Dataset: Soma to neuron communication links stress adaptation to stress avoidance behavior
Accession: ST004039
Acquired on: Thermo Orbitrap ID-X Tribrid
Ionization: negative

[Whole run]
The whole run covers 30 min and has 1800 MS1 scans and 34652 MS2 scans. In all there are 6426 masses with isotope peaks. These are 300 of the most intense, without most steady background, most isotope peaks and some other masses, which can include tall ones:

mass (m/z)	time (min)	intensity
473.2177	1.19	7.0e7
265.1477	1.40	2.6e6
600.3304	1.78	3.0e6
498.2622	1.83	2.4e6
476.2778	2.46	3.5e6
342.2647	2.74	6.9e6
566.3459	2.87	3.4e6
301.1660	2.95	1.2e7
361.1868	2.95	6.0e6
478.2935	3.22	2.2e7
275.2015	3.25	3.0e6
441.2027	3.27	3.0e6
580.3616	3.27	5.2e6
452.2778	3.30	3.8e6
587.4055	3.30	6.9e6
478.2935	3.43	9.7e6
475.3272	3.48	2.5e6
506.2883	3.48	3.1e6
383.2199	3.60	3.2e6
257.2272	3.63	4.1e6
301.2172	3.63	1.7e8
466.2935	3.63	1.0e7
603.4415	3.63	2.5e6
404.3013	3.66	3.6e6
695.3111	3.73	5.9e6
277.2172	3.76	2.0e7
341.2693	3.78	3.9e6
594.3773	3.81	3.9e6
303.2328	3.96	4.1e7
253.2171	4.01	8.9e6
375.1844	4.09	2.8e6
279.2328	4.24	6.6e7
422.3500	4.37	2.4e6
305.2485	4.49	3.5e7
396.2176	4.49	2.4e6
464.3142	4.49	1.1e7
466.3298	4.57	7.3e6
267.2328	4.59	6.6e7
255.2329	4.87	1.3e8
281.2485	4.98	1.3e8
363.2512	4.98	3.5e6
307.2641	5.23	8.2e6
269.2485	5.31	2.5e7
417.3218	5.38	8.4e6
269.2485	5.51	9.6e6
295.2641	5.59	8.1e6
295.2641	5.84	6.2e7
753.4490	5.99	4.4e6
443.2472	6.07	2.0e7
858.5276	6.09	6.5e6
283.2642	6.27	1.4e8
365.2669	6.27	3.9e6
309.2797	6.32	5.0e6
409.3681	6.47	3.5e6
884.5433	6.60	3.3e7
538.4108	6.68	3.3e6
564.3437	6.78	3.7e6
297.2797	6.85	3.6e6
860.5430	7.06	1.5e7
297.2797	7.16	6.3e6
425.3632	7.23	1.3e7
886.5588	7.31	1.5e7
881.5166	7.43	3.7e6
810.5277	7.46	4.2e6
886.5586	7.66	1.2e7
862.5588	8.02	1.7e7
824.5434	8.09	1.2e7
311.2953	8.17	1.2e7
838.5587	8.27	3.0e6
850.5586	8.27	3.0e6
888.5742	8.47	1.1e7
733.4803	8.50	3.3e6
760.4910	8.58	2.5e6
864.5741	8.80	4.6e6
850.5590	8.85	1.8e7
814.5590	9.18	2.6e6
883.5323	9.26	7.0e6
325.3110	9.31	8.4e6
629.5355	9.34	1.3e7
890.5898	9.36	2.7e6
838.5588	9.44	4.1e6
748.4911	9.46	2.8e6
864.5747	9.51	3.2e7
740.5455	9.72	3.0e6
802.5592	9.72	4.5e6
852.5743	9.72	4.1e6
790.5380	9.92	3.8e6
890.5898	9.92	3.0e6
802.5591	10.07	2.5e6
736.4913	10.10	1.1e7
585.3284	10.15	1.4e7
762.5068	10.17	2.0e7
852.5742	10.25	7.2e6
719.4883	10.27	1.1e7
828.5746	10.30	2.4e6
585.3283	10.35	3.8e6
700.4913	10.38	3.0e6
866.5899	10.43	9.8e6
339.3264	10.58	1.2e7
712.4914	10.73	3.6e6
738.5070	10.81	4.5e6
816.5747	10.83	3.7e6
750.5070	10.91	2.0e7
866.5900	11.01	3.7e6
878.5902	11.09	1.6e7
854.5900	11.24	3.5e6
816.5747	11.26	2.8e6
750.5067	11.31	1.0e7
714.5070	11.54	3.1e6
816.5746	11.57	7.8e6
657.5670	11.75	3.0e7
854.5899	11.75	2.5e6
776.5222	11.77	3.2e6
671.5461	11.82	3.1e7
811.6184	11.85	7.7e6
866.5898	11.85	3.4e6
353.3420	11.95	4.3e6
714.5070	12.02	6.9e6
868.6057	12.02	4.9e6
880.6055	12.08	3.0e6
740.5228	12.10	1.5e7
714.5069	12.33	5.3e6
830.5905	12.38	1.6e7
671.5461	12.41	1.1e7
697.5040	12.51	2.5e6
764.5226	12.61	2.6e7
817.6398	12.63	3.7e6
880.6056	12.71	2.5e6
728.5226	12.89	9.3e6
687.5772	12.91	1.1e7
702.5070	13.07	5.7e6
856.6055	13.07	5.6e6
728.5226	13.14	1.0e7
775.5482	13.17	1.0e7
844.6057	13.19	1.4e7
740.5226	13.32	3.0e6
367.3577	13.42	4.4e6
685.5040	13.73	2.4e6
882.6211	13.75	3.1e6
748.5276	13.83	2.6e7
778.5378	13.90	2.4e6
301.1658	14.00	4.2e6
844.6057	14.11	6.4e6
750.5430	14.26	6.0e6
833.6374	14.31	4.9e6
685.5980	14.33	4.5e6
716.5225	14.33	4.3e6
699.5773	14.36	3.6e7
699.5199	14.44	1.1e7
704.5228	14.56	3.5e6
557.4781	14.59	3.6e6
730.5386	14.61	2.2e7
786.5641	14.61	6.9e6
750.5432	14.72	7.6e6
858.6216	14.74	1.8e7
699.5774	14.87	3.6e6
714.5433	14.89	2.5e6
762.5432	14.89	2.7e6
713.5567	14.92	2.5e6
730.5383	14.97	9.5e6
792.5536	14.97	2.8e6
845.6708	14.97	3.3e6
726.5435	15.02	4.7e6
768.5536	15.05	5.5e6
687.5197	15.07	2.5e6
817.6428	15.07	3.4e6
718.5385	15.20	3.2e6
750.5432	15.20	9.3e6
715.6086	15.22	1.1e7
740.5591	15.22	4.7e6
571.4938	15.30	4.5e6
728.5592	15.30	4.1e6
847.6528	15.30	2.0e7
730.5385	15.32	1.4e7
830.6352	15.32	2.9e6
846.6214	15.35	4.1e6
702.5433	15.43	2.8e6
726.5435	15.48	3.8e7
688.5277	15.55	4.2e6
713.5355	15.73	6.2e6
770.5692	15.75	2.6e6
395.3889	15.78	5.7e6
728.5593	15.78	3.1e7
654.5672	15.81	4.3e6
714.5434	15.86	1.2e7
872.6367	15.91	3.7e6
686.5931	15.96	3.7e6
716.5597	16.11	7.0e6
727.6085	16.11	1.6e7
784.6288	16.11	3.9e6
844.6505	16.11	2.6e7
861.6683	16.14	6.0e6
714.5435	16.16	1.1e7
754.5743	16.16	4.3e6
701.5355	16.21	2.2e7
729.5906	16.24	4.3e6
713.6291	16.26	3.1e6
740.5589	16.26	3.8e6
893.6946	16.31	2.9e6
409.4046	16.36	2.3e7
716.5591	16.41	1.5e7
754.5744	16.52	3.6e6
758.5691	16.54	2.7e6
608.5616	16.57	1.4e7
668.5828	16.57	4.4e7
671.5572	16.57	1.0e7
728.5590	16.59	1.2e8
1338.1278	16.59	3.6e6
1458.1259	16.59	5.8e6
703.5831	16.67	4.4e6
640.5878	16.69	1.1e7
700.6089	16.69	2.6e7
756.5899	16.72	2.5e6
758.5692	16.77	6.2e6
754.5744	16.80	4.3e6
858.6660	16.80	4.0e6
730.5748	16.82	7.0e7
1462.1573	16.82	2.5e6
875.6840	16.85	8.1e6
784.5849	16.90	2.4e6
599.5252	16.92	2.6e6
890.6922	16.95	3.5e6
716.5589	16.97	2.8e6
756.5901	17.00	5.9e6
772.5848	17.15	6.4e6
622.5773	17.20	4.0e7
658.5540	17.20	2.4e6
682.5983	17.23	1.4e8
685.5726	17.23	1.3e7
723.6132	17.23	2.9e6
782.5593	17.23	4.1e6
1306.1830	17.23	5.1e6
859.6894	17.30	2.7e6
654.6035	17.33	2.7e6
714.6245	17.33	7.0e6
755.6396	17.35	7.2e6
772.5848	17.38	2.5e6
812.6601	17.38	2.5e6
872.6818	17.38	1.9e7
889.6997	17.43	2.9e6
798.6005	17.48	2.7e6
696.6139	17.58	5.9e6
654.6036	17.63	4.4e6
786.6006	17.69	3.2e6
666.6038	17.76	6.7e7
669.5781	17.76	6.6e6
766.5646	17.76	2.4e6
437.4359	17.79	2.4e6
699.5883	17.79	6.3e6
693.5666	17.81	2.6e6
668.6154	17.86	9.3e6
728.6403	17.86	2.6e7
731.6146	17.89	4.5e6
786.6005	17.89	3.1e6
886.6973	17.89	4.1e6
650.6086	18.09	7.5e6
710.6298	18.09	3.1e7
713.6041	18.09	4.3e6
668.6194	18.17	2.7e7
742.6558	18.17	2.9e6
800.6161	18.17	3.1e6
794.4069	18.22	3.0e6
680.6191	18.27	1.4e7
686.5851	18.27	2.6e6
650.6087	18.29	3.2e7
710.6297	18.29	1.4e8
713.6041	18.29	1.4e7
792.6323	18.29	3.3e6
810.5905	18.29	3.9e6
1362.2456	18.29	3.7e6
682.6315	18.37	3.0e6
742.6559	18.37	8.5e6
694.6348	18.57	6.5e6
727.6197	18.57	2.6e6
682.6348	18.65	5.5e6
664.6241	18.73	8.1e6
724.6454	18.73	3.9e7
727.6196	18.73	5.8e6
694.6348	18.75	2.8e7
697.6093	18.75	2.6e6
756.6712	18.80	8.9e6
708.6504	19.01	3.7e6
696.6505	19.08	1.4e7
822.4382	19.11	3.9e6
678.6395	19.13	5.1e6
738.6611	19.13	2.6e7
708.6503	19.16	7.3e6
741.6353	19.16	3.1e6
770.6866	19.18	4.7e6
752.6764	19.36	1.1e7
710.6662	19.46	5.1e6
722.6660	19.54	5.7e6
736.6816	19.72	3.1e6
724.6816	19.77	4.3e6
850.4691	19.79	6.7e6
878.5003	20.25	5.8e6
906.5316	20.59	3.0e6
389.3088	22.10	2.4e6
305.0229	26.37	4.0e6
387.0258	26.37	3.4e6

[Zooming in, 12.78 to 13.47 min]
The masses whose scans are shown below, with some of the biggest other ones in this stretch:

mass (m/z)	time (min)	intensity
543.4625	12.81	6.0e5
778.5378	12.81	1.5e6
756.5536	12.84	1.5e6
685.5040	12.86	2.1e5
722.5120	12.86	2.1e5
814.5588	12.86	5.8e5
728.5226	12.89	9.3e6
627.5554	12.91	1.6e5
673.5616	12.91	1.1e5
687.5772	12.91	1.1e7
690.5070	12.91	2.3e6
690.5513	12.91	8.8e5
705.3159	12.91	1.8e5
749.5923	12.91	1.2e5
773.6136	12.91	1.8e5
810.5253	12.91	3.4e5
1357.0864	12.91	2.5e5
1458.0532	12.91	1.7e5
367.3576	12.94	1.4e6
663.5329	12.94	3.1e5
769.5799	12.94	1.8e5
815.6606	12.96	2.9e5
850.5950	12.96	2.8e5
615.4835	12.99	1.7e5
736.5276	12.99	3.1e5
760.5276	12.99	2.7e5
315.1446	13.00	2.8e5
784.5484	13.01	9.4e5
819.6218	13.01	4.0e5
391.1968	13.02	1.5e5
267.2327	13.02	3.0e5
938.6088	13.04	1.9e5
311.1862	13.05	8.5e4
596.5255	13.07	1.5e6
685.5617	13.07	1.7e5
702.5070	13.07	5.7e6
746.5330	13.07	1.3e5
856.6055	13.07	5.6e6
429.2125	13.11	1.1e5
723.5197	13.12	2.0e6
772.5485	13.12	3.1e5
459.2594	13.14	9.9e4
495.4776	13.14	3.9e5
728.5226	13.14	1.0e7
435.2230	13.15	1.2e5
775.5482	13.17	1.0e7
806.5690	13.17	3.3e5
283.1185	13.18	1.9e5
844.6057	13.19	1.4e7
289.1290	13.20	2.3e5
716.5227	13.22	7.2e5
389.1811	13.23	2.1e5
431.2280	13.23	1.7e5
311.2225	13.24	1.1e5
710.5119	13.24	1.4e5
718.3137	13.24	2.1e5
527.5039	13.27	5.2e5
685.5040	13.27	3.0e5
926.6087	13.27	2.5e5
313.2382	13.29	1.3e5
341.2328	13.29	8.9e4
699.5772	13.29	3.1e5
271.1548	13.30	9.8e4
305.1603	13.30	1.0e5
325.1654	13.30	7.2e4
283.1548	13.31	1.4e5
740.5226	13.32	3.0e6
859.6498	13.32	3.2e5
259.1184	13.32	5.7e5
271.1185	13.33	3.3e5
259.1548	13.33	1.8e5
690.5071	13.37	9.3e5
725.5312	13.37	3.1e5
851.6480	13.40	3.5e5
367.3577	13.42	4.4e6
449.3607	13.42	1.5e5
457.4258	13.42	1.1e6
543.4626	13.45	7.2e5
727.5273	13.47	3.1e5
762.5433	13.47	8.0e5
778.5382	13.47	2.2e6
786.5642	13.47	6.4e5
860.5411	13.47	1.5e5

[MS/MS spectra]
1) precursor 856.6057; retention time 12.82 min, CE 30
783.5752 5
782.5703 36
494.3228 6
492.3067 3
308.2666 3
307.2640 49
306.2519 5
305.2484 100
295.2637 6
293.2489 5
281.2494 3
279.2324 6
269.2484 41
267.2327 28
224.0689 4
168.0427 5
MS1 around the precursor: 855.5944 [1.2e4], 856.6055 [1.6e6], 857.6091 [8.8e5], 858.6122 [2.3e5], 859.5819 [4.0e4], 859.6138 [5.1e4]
PC 37:3, C45H84NO8P, [M+CH3COO]-; phosphatidylcholine by its class-specific fragments.
Annotated peaks:
  m/z 168.0427 C4H11NO4P-
  m/z 267.2327 C17H31O2-
  m/z 269.2484 C17H33O2-
  m/z 279.2324 C18H31O2-
  m/z 293.2489 C19H33O2-
  m/z 295.2637 C19H35O2-
  m/z 305.2484 C20H33O2-
  m/z 307.2640 C20H35O2-
  m/z 782.5703 C44H81NO8P- (C3H6O2 lost)

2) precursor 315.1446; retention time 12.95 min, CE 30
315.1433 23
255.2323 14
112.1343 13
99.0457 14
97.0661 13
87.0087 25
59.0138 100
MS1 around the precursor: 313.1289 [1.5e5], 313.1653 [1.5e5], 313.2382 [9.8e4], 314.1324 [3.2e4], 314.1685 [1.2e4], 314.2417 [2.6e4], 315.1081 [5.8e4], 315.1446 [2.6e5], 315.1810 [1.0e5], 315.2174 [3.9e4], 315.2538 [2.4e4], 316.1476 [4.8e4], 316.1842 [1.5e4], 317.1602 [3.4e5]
Ion formula C15H23O7-; adduct and structure open. This scan alone may not settle the call.
Annotated peaks:
  m/z 59.0138 C2H3O2-
  m/z 87.0087 C3H3O3-
  m/z 97.0661 C6H9O-
  m/z 99.0457 C5H7O2-
  m/z 315.1433 precursor

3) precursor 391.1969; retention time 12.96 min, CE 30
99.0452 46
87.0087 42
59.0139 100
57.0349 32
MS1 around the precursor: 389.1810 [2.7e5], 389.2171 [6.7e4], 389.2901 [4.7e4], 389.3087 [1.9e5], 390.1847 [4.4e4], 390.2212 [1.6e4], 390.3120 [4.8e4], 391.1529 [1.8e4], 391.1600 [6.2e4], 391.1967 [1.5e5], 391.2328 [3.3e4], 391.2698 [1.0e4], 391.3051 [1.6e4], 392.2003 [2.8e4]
Tentative composition C18H31O9-.
Annotated peaks:
  m/z 57.0349 C3H5O-
  m/z 59.0139 C2H3O2-
  m/z 87.0087 C3H3O3-
  m/z 99.0452 C5H7O2-

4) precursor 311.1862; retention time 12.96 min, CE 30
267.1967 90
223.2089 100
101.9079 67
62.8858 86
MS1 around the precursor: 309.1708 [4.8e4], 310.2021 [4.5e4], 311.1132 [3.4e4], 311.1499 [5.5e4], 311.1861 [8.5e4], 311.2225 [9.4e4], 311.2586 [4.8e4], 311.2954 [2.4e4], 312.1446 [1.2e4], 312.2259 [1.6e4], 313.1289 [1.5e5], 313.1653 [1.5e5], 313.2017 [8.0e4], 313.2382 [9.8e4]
Tentative composition C17H27O5-. The spectrum may be mixed.

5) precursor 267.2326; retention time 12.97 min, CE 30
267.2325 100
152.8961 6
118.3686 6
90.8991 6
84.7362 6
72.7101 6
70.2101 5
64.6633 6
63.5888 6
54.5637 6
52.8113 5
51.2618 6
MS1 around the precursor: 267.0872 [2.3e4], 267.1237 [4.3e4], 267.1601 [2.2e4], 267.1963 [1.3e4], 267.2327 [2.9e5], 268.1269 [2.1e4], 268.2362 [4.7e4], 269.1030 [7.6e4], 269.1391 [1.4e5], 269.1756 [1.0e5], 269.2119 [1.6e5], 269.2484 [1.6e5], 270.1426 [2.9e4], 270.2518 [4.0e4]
Tentative composition C17H31O2-. This scan alone may not settle the call.

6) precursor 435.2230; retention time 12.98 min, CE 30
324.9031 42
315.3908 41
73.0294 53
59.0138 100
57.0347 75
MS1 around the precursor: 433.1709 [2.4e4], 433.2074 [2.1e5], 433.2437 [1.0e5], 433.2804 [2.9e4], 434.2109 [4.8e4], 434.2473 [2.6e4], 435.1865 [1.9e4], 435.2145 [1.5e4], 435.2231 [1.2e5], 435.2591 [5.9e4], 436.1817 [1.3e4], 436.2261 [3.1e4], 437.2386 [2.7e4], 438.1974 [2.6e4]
Tentative composition C20H35O10-.
Annotated peaks:
  m/z 57.0347 C3H5O-
  m/z 59.0138 C2H3O2-
  m/z 73.0294 C3H5O2-

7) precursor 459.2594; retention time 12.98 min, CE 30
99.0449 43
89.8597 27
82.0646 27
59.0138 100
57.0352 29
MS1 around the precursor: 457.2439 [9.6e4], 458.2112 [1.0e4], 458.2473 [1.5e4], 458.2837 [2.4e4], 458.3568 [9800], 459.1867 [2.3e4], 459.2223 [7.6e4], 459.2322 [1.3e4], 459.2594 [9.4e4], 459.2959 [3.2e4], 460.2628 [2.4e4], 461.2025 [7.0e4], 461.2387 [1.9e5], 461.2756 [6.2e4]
Tentative composition C23H39O9-. The spectrum may be mixed.
Annotated peaks:
  m/z 57.0352 C3H5O-
  m/z 59.0138 C2H3O2-
  m/z 99.0449 C5H7O2-

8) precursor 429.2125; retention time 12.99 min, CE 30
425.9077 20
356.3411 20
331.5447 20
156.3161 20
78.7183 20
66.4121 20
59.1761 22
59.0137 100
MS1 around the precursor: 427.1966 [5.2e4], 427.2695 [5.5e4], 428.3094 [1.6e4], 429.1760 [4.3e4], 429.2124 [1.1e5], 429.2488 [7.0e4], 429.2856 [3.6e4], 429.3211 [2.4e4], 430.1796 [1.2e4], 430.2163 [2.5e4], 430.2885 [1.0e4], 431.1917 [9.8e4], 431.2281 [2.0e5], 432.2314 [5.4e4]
Tentative composition C21H33O9-. Much of the strong signal is not assigned to this ion. The spectrum may be mixed.

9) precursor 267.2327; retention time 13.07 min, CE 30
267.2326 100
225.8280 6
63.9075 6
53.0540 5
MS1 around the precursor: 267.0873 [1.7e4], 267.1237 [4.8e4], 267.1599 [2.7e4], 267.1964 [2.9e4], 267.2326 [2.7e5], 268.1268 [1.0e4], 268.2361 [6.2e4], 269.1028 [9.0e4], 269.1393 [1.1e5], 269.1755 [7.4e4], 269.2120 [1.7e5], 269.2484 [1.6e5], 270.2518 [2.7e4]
Tentative composition C17H31O2-. This scan alone may not settle the call.

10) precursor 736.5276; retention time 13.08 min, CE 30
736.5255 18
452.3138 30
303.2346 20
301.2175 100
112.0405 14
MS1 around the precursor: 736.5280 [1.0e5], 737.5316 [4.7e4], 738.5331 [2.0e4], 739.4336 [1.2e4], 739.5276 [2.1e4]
Tentative composition C42H75NO7P-.
Annotated peaks:
  m/z 112.0405 C5H6NO2-
  m/z 301.2175 C20H29O2-
  m/z 452.3138 C22H47NO6P-
  m/z 736.5255 precursor

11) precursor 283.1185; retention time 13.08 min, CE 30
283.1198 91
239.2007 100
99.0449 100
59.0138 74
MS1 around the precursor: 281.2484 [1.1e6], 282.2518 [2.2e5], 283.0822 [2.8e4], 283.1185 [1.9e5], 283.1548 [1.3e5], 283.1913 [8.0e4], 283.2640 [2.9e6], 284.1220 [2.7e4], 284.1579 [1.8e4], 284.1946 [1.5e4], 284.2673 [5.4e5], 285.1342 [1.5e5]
Tentative composition C14H19O6-. The spectrum may be mixed.
Annotated peaks:
  m/z 59.0138 C2H3O2-
  m/z 99.0449 C5H7O2-
  m/z 283.1198 precursor

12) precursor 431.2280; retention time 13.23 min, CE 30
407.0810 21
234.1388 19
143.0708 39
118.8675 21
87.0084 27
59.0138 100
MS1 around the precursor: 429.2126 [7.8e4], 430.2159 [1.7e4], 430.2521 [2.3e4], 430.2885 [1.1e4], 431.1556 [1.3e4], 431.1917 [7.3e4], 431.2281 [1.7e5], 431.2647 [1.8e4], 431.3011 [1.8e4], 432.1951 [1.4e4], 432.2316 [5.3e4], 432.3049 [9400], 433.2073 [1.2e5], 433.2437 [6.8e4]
Tentative composition C21H35O9-.
Annotated peaks:
  m/z 59.0138 C2H3O2-
  m/z 87.0084 C3H3O3-
  m/z 143.0708 C7H11O3-

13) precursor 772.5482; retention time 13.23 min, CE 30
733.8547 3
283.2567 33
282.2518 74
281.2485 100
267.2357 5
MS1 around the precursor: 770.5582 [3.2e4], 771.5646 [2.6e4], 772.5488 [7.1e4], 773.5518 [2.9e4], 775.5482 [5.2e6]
Tentative composition C42H79NO9P-.
Annotated peaks:
  m/z 281.2485 C18H33O2-

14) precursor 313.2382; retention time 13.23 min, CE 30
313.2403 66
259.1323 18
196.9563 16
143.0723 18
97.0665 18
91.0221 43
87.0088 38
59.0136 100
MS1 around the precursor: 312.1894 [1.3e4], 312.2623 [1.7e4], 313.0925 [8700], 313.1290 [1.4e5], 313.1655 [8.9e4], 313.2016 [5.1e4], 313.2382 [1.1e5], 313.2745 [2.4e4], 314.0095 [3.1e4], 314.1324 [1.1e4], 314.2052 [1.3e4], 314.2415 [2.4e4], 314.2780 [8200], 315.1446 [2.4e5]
No annotation. The spectrum may be mixed.

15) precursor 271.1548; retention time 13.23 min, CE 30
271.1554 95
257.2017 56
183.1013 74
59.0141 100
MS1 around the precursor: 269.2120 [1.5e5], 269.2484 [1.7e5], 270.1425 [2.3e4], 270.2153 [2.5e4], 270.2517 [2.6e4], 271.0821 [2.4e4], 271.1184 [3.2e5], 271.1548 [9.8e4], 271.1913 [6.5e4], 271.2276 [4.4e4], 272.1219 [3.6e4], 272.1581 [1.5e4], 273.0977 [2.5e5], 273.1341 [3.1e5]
Tentative composition C14H23O5-. The spectrum may be mixed.

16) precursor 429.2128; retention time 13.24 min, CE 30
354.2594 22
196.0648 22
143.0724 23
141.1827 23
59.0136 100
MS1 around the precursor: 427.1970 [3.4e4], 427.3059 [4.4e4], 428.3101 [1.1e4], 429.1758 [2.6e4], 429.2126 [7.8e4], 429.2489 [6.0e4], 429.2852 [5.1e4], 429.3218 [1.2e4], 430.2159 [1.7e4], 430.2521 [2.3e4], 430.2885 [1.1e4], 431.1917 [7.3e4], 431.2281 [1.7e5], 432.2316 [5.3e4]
Ion formula C21H33O9-; adduct and structure open. This scan alone may not settle the call. The spectrum may be mixed.
Annotated peaks:
  m/z 59.0136 C2H3O2-

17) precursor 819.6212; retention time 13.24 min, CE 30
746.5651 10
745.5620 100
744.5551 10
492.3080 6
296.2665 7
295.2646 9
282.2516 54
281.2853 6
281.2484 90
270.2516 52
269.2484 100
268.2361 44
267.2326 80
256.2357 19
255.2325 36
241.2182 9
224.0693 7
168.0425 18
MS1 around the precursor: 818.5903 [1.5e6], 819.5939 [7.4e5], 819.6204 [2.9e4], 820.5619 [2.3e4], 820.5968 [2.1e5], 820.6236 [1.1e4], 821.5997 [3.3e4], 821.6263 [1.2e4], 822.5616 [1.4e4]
Tentatively the lipid SM 37:1;O3 (C42H85N2O7P, [M+CH3COO]-). The spectrum may be mixed.
Annotated peaks:
  m/z 168.0425 C4H11NO4P-
  m/z 224.0693 C7H15NO5P-
  m/z 255.2325 C16H31O2-
  m/z 267.2326 C17H31O2-
  m/z 269.2484 C17H33O2-
  m/z 281.2484 C18H33O2-
  m/z 281.2853 C19H37O-
  m/z 295.2646 C19H35O2-
  m/z 492.3080 C24H47NO7P-
  m/z 744.5551 C41H79NO8P- (C3H9NO lost)

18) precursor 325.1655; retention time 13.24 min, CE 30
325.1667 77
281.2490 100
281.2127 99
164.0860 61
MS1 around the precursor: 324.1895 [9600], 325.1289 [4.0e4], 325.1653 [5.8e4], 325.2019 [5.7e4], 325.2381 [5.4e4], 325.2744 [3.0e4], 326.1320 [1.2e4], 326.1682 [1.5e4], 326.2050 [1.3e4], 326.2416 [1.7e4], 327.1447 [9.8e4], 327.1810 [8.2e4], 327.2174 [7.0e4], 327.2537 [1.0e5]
Tentative composition C17H25O6-. Another ion of the same compound would help confirm this. The spectrum may be mixed.

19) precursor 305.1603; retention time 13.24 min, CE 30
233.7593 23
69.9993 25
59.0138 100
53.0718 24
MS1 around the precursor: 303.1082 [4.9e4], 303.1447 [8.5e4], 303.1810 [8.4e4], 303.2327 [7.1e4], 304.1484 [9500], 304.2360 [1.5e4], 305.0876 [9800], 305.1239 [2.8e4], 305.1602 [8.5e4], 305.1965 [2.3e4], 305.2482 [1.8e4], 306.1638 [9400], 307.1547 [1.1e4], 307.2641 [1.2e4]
Ion formula C14H25O7-; adduct and structure open. This scan alone may not settle the call.
Annotated peaks:
  m/z 59.0138 C2H3O2-

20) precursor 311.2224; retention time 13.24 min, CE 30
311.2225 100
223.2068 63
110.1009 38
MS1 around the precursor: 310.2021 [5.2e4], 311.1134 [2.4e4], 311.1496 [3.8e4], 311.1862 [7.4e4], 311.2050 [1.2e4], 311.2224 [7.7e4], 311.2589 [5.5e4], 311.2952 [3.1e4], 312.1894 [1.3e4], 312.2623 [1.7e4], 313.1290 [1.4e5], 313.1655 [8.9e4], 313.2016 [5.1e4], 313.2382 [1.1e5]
Ion formula C18H31O4-; adduct and structure open. This scan alone may not settle the call. The spectrum may be mixed.
Annotated peaks:
  m/z 223.2068 C15H27O- (C3H4O3 lost)
  m/z 311.2225 precursor

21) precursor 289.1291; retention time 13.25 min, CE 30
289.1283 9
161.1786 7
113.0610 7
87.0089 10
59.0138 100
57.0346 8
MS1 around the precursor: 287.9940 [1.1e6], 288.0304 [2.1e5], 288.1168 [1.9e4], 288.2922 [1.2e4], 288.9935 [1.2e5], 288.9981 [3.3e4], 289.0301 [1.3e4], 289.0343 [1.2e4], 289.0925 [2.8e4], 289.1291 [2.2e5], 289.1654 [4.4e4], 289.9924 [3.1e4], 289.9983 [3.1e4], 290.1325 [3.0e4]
Tentative composition C13H21O7-. The spectrum may be mixed.
Annotated peaks:
  m/z 57.0346 C3H5O-
  m/z 59.0138 C2H3O2-
  m/z 87.0089 C3H3O3-
  m/z 113.0610 C6H9O2-
  m/z 289.1283 precursor

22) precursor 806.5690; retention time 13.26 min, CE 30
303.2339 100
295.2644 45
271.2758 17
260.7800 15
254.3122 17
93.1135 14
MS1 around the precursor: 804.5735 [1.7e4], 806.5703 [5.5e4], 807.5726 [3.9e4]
Tentative composition C46H81NO8P-.
Annotated peaks:
  m/z 295.2644 C19H35O2-

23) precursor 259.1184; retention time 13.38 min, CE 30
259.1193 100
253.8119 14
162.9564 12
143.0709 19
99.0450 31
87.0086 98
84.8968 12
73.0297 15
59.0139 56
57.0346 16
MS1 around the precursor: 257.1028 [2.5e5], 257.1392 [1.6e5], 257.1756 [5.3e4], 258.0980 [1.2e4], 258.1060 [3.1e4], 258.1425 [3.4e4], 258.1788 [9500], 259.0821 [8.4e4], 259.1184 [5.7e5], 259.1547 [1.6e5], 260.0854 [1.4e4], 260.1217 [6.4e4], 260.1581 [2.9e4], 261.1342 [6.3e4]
Ion formula C12H19O6-; adduct and structure open.
Annotated peaks:
  m/z 57.0346 C3H5O-
  m/z 59.0139 C2H3O2-
  m/z 73.0297 C3H5O2-
  m/z 87.0086 C3H3O3-
  m/z 99.0450 C5H7O2-
  m/z 143.0709 C7H11O3-
  m/z 259.1193 precursor

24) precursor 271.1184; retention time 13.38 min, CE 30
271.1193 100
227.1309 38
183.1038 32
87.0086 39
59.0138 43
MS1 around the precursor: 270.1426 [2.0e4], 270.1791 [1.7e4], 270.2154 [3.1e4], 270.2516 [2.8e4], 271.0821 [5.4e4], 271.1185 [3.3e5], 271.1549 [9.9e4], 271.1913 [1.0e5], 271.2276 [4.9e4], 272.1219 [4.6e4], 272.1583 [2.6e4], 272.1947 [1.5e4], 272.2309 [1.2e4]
Ion formula C13H19O6-; adduct and structure open.
Annotated peaks:
  m/z 59.0138 C2H3O2-
  m/z 87.0086 C3H3O3-
  m/z 271.1193 precursor

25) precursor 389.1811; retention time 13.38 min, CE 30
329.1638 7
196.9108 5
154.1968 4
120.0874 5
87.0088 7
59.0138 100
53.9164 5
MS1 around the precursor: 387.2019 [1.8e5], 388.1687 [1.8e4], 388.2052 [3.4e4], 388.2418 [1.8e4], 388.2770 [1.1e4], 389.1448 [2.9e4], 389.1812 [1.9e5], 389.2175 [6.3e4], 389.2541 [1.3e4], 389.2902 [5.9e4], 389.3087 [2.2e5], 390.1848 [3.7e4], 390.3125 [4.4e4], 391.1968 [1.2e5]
Ion formula C18H29O9-; adduct and structure open.
Annotated peaks:
  m/z 59.0138 C2H3O2-
  m/z 87.0088 C3H3O3-

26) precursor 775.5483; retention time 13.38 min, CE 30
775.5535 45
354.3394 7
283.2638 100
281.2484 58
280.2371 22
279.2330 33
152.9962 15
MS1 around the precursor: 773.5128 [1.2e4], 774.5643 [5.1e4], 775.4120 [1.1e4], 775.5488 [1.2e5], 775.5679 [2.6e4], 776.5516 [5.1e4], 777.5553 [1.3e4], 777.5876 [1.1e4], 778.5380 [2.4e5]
Lipid: PG 18:0_18:1 (C42H81O10P, [M-H]-). Double-bond positions are not determined.
Annotated peaks:
  m/z 152.9962 C3H6O5P-
  m/z 279.2330 C18H31O2-
  m/z 281.2484 C18H33O2-
  m/z 283.2638 C18H35O2-
  m/z 775.5535 precursor

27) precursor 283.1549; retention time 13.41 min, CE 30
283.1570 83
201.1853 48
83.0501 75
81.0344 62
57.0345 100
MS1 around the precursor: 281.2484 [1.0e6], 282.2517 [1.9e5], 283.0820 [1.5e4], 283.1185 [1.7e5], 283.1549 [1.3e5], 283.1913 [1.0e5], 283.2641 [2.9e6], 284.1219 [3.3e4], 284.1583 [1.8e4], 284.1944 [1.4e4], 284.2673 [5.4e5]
Ion formula C15H23O5-; adduct and structure open.
Annotated peaks:
  m/z 57.0345 C3H5O-
  m/z 81.0344 C5H5O-
  m/z 83.0501 C5H7O-
  m/z 283.1570 precursor

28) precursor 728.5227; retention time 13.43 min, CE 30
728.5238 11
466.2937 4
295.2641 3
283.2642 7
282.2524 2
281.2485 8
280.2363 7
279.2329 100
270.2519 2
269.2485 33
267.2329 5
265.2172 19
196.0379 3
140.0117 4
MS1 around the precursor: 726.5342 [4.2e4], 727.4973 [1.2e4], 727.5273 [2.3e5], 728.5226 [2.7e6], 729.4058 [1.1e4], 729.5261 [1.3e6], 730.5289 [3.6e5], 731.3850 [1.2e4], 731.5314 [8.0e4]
Lipid: PE 17:0_18:2 (C40H76NO8P, [M-H]-).
Annotated peaks:
  m/z 140.0117 C2H7NO4P-
  m/z 265.2172 C17H29O2-
  m/z 267.2329 C17H31O2-
  m/z 269.2485 C17H33O2-
  m/z 279.2329 C18H31O2-
  m/z 281.2485 C18H33O2-
  m/z 283.2642 C18H35O2-
  m/z 466.2937 C22H45NO7P-
  m/z 728.5238 precursor

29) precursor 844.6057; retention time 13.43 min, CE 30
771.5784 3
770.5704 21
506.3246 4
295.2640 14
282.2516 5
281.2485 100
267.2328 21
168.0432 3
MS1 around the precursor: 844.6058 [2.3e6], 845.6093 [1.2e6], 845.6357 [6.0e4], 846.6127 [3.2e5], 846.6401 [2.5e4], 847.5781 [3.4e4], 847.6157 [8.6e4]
Lipid: PC 18:1_18:1 (C44H84NO8P, [M+CH3COO]-).
Annotated peaks:
  m/z 267.2328 C17H31O2-
  m/z 281.2485 C18H33O2-
  m/z 295.2640 C19H35O2-
  m/z 506.3246 C25H49NO7P-
  m/z 770.5704 C43H81NO8P- (C3H6O2 lost)

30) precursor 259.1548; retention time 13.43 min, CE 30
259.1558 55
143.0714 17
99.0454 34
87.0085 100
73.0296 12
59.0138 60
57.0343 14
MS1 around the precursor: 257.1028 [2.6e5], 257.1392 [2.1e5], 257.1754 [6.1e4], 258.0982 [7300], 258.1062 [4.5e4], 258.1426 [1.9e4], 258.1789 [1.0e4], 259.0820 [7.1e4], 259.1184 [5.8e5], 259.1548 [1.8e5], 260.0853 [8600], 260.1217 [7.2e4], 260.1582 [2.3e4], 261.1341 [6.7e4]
Ion formula C13H23O5-; adduct and structure open.
Annotated peaks:
  m/z 57.0343 C3H5O-
  m/z 59.0138 C2H3O2-
  m/z 73.0296 C3H5O2-
  m/z 87.0085 C3H3O3-
  m/z 99.0454 C5H7O2-
  m/z 143.0714 C7H11O3-
  m/z 259.1558 precursor

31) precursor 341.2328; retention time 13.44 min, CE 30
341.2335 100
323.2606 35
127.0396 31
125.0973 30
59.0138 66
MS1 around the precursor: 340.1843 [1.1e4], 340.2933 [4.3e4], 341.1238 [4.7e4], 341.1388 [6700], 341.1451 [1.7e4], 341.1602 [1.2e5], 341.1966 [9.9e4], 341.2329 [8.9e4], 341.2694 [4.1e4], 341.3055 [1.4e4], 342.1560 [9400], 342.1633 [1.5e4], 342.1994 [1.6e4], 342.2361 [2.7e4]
Ion formula C19H33O5-; adduct and structure open.
Annotated peaks:
  m/z 59.0138 C2H3O2-
  m/z 125.0973 C8H13O-
  m/z 127.0396 C6H7O3-
  m/z 341.2335 precursor

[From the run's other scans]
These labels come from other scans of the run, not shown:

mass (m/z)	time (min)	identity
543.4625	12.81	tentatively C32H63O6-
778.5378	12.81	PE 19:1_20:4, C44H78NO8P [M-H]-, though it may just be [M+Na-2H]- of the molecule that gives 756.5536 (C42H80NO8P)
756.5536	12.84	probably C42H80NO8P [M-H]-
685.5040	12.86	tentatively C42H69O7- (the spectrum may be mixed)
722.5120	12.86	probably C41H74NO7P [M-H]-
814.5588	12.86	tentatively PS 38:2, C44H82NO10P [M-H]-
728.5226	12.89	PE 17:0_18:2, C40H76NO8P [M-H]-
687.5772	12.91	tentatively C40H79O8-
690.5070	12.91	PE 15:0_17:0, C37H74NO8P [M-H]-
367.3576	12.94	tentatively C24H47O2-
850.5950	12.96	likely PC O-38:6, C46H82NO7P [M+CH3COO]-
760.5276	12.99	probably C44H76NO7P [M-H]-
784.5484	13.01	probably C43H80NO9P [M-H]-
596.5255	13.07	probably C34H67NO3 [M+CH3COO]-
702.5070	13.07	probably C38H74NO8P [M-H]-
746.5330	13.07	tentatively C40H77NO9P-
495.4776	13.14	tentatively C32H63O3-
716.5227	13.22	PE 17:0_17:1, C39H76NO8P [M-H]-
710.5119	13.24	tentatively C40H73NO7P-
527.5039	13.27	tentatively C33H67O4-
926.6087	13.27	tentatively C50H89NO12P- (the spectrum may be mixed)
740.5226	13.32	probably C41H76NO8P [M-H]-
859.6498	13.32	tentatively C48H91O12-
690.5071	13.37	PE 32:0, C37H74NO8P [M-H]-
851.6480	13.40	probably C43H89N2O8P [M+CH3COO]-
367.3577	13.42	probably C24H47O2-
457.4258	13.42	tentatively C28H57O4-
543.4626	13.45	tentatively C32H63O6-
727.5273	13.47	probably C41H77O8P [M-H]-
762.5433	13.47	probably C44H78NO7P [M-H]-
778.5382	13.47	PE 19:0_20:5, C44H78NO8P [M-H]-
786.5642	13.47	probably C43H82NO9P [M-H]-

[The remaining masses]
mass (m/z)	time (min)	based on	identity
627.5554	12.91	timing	probably [M-H]- of the molecule that gives 687.5772 (tentatively C38H76O6)
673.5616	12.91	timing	probably [M+HCOO]- of the molecule that gives 687.5772 (tentatively C38H76O6)
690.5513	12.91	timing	probably [M+NO3]- of the molecule that gives 687.5772 (tentatively C38H76O6)
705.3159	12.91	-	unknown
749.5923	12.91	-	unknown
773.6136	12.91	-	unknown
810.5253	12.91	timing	probably [M-H+CH3COONa]- of the molecule that gives 728.5226 (PE 17:0_18:2)
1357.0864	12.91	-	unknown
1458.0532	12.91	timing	probably [2M-H]- of the molecule that gives 728.5226 (PE 17:0_18:2)
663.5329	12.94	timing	probably [M+Cl]- of the molecule that gives 687.5772 (tentatively C38H76O6)
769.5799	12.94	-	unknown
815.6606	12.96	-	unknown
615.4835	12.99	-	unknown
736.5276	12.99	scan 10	tentatively C42H75NO7P-
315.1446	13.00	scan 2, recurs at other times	probably C15H23O7- (perhaps background, or a peak's tail)
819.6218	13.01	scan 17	tentatively SM 37:1;O3, C42H85N2O7P [M+CH3COO]- (the spectrum may be mixed)
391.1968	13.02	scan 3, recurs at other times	tentatively C18H31O9- (perhaps background, or a peak's tail)
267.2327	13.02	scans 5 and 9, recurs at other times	tentatively C17H31O2- (perhaps background, or a peak's tail)
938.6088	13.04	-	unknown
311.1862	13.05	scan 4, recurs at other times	tentatively C17H27O5- (the spectrum may be mixed) (perhaps background, or a peak's tail)
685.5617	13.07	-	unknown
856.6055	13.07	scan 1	PC 37:3, C45H84NO8P [M+CH3COO]-
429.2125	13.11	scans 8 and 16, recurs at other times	tentatively C21H33O9- (the spectrum may be mixed) (perhaps background, or a peak's tail)
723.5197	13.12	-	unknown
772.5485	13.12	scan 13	tentatively C42H79NO9P-
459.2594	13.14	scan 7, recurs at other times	tentatively C23H39O9- (the spectrum may be mixed) (perhaps background, or a peak's tail)
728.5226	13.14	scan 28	PE 17:0_18:2, C40H76NO8P [M-H]-
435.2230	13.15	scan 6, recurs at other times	tentatively C20H35O10- (perhaps background, or a peak's tail)
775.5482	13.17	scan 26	PG 18:0_18:1 or its isomer BMP, C42H81O10P [M-H]-
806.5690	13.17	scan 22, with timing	tentatively C46H81NO8P-, though it may just be [M+Na-2H]- of the molecule that gives 844.6057 (PC 18:1_18:1)
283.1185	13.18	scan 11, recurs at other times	tentatively C14H19O6- (the spectrum may be mixed) (perhaps background, or a peak's tail)
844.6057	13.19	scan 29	PC 18:1_18:1, C44H84NO8P [M+CH3COO]-
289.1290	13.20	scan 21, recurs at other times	tentatively C13H21O7- (the spectrum may be mixed) (perhaps background, or a peak's tail)
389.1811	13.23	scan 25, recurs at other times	C18H29O9- (perhaps background, or a peak's tail)
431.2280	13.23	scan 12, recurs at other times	tentatively C21H35O9- (perhaps background, or a peak's tail)
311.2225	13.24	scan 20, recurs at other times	probably C18H31O4- (the spectrum may be mixed) (perhaps background, or a peak's tail)
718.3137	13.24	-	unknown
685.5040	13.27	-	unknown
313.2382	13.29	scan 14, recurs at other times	unknown (perhaps background, or a peak's tail)
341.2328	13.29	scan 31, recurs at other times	C19H33O5- (perhaps background, or a peak's tail)
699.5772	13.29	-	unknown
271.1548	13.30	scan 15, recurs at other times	tentatively C14H23O5- (the spectrum may be mixed) (perhaps background, or a peak's tail)
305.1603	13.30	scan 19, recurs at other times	probably C14H25O7- (perhaps background, or a peak's tail)
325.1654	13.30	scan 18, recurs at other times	tentatively C17H25O6- (the spectrum may be mixed) (perhaps background, or a peak's tail)
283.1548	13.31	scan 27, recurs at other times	C15H23O5- (perhaps background, or a peak's tail)
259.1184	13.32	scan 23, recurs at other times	C12H19O6- (perhaps background, or a peak's tail)
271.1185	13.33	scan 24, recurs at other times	C13H19O6- (perhaps background, or a peak's tail)
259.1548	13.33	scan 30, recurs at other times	C13H23O5- (perhaps background, or a peak's tail)
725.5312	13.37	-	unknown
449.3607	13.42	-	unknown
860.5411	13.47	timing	probably [M-H+CH3COONa]- of the molecule that gives 778.5382 (PE 19:0_20:5)

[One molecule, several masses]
- At 12.89 min, 3 masses probably come from one molecule, PE 17:0_18:2 (C40H76NO8P): 728.5226 [M-H]-, 810.5253 [M-H+CH3COONa]- and 1458.0532 [2M-H]-.
- At 12.91 min, 5 masses probably come from one molecule, C38H76O6: 687.5772 [M+CH3COO]-, 627.5554 [M-H]-, 673.5616 [M+HCOO]-, 663.5329 [M+Cl]- and 690.5513 [M+NO3]-.
- At 13.47 min, 2 masses probably come from one molecule, PE 19:0_20:5 (C44H78NO8P): 778.5382 [M-H]- and 860.5411 [M-H+CH3COONa]-.